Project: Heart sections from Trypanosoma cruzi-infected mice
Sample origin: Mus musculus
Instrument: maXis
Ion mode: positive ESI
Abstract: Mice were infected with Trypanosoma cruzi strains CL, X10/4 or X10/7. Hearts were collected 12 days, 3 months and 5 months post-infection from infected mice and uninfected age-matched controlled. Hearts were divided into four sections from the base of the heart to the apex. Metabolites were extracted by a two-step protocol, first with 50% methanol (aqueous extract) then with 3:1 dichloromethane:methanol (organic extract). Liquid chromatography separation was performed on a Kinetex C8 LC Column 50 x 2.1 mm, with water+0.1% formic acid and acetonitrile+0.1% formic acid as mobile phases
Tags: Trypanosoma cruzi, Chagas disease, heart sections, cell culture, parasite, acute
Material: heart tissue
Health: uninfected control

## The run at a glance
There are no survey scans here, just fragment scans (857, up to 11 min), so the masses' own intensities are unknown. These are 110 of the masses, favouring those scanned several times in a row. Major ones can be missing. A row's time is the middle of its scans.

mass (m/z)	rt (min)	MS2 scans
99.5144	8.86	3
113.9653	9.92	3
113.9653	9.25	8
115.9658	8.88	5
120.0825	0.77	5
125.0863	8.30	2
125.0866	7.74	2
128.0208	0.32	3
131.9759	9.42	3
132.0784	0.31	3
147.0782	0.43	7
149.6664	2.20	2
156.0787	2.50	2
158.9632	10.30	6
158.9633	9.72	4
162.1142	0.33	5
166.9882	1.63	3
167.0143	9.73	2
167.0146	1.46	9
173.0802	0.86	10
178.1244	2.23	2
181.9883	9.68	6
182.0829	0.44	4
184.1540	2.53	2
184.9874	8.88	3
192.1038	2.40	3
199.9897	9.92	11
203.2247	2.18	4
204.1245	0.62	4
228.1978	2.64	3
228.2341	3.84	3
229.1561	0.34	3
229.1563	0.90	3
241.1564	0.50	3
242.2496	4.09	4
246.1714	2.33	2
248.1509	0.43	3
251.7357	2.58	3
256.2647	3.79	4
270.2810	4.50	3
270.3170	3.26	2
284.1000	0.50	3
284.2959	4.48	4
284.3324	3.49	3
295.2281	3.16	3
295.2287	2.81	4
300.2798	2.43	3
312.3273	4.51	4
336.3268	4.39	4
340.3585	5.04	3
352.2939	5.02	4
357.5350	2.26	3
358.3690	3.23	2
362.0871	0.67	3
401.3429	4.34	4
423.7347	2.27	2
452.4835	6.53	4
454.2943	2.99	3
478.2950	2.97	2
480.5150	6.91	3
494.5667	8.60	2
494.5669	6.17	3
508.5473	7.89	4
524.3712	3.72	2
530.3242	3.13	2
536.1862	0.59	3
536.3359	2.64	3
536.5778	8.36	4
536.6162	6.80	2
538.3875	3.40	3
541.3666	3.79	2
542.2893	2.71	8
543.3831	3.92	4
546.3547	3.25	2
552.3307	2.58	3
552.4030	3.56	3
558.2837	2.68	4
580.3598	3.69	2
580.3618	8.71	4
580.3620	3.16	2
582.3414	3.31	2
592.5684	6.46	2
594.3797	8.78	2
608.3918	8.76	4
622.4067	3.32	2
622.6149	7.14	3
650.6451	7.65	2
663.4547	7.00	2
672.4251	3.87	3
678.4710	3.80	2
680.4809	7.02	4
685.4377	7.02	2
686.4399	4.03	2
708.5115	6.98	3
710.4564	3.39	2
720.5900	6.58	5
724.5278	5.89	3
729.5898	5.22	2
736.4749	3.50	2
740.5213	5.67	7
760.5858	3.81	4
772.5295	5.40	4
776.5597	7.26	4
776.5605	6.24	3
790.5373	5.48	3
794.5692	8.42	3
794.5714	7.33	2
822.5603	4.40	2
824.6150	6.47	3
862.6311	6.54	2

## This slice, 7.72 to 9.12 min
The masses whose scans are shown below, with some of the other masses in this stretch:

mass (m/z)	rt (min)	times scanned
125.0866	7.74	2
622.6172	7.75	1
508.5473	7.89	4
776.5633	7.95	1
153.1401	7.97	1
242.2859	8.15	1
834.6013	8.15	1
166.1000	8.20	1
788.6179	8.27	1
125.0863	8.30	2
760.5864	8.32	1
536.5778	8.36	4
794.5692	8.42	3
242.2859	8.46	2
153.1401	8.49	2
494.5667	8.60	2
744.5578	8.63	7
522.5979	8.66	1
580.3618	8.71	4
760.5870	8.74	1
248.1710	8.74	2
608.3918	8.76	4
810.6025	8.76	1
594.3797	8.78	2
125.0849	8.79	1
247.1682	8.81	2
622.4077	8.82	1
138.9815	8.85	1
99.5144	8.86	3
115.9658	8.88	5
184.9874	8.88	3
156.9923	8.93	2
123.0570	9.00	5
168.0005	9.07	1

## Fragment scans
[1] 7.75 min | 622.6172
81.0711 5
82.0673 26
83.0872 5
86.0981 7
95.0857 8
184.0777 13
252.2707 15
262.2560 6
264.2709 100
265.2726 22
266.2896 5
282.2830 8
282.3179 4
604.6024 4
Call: Likely formula C40H79NO3 ([M+H]+, ion C40H80NO3+). Estimated probability 0.93. Likely class: Sphingolipids.
Fragment ions: 604.6024 C40H78NO2+ loss of H2O; 282.3179 C19H40N+; 264.2709 C18H34N+; 262.2560 C18H32N+; 252.2707 C17H34N+; 95.0857 C7H11+; 86.0981 C5H12N+; 83.0872 C6H11+; 81.0711 C6H9+

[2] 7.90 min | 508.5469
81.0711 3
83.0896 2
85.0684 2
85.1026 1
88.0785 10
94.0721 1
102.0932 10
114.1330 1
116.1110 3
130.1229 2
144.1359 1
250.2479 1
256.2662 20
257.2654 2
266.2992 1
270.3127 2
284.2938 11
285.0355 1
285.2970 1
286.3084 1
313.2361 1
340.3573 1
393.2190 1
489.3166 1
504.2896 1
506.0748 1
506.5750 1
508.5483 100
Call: Tentative composition C34H70NO+. This scan alone may not settle the call. Estimated probability 0.73.
Possible structures for C34H69NO [M+H]+ (probability): N-octadecylhexadecanamide, CCCCCCCCCCCCCCCCCCNC(=O)CCCCCCCCCCCCCCC: 0.24; N-hexadecyloctadecanamide, CCCCCCCCCCCCCCCCCC(=O)NCCCCCCCCCCCCCCCC: 0.08; none of these: 0.68
Fragment ions: 508.5483 C34H70NO+ precursor; 340.3573 C22H46NO+ loss of C12H24; 286.3084 C18H40NO+; 284.2938 C18H38NO+; 256.2662 C16H34NO+; 130.1229 C7H16NO+; 102.0932 C5H12NO+; 85.1026 C6H13+; 81.0711 C6H9+

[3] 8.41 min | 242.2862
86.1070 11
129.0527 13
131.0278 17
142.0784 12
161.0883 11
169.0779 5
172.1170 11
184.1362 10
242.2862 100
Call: Tentative composition C16H36N+. This scan alone may not settle the call.

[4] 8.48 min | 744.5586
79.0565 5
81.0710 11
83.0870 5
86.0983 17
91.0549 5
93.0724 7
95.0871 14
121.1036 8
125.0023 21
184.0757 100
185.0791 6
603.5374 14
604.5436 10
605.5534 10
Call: Tentative composition C41H79NO8P+. Estimated probability 0.76.
Fragment ions: 605.5534 C39H73O4+ loss of C2H6NO4P; 604.5436 C35H75NO4P+ loss of C6H4O4; 603.5374 C39H71O4+ loss of C2H8NO4P; 95.0871 C7H11+; 91.0549 C7H7+; 86.0983 C5H12N+; 83.0870 C6H11+; 81.0710 C6H9+

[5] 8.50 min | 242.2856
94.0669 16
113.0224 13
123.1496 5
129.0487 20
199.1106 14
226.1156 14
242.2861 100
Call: Tentative composition C16H36N+. This scan alone may not settle the call.

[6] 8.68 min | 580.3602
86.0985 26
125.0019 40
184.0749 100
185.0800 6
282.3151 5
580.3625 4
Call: Likely formula C28H54NO9P ([M+H]+, ion C28H55NO9P+). Estimated probability 0.90. Likely class: Glycerophospholipids.
Fragment ions: 580.3625 C28H55NO9P+ precursor; 282.3151 C19H40N+

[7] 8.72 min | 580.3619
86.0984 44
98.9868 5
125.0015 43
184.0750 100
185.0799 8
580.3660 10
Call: Likely formula C28H54NO9P ([M+H]+, ion C28H55NO9P+). Estimated probability 0.91. Likely class: Glycerophospholipids.
Fragment ions: 580.3660 C28H55NO9P+ precursor; 86.0984 C5H12N+

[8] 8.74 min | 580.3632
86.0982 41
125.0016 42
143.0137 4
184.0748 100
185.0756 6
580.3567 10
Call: Likely formula C28H54NO9P ([M+H]+, ion C28H55NO9P+). Estimated probability 0.80. Likely class: Glycerophospholipids. This scan alone may not settle the call.
Fragment ions: 580.3567 C28H55NO9P+ precursor; 86.0982 C5H12N+

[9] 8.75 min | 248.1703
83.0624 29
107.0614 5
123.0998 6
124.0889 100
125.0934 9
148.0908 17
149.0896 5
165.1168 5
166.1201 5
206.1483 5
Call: Ion formula C12H19N6+; adduct and structure open. The selected precursor is its M+1 isotope peak. Estimated probability 0.97.

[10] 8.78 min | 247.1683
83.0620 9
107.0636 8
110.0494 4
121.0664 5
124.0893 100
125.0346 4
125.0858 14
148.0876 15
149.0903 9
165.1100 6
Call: Tentative composition C12H19N6+. This scan alone may not settle the call. Some main peaks are unassigned, so the spectrum may be mixed.

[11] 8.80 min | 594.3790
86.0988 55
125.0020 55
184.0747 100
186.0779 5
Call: Probably PC 21:1;O, C29H57NO9P, as [M]+. Estimated probability 0.82.

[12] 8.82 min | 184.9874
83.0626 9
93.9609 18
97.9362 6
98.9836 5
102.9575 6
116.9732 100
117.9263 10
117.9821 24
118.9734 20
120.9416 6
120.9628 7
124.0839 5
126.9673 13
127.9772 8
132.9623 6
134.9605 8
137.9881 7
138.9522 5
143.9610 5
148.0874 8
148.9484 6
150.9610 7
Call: Reads as inorganic or metal-containing ion. Estimated probability 0.80.

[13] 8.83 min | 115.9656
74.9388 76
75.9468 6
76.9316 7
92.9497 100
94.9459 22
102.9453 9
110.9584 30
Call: Reads as inorganic or metal-containing ion. Estimated probability 0.80.

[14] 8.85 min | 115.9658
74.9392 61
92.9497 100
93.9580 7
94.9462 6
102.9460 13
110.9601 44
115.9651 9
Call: Reads as inorganic or metal-containing ion. Estimated probability 0.80.

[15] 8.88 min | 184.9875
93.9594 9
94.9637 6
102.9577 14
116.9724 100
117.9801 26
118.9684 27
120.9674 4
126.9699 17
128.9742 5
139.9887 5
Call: Reads as inorganic or metal-containing ion. Estimated probability 0.80.

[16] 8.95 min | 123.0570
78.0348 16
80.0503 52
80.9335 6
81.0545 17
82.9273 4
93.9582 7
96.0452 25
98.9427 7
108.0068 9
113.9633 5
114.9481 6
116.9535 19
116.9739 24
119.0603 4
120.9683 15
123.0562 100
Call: Precursor loses HCN to 96.0452, HNCO to 80.0503, CH3NO to 78.0348. Small ions: 80.0503 C5H6N+.

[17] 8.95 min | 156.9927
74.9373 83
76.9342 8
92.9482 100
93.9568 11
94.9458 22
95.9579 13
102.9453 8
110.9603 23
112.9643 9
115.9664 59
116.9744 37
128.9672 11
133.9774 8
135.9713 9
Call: Reads as inorganic or metal-containing ion. Estimated probability 0.80.

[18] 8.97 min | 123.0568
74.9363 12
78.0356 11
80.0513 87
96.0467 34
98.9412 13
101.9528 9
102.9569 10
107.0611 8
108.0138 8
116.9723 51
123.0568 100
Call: Ion formula C6H7N2O+; adduct and structure open. This scan alone may not settle the call.

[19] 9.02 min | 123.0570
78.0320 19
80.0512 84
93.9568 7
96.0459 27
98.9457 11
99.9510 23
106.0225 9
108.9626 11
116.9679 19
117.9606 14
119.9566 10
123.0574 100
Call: Precursor loses HCN to 96.0459, HNCO to 80.0512. Small ions: 80.0512 C5H6N+.

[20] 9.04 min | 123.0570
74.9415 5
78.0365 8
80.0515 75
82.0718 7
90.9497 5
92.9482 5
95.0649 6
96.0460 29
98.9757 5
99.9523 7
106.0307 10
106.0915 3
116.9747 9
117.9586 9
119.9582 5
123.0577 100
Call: Precursor loses NH3 to 106.0307, HCN to 96.0460, HNCO to 80.0515, CH3NO to 78.0365. Small ions: 96.0460 C5H6NO+.

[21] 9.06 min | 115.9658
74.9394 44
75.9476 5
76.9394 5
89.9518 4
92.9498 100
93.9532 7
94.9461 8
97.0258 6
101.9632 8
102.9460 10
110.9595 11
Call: Reads as inorganic or metal-containing ion. Estimated probability 0.80.

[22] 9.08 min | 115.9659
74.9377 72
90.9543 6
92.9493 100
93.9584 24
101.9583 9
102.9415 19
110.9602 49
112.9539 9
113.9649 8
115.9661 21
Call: Reads as inorganic or metal-containing ion. Estimated probability 0.80.

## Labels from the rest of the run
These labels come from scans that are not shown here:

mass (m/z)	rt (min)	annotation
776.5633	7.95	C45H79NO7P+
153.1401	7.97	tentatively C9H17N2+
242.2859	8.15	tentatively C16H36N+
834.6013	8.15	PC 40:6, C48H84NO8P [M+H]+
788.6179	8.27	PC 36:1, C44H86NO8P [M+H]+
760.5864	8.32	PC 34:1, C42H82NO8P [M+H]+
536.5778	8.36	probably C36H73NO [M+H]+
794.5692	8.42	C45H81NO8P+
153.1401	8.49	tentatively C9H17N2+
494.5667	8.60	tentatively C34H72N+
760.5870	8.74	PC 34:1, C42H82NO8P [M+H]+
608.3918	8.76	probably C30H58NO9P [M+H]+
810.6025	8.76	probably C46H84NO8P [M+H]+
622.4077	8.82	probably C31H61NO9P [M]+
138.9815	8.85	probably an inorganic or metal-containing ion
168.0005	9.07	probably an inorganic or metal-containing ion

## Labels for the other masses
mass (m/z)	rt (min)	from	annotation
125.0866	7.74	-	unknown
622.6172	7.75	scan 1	probably C40H79NO3 [M+H]+
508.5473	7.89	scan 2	tentatively C34H70NO+
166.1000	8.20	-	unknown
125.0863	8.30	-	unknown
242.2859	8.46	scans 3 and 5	tentatively C16H36N+
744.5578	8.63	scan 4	tentatively C41H79NO8P+
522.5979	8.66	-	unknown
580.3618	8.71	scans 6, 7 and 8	probably C28H54NO9P [M+H]+
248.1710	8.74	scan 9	perhaps an isotope peak of C12H19N6+
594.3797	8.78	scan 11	likely PC 21:1;O, C29H57NO9P [M]+
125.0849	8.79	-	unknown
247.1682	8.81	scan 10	tentatively C12H19N6+ (the spectrum may be mixed)
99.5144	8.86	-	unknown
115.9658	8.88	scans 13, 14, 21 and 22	probably an inorganic or metal-containing ion
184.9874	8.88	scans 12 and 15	probably an inorganic or metal-containing ion
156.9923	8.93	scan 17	probably an inorganic or metal-containing ion
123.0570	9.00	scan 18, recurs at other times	probably C6H7N2O+ (perhaps background, or a peak's tail)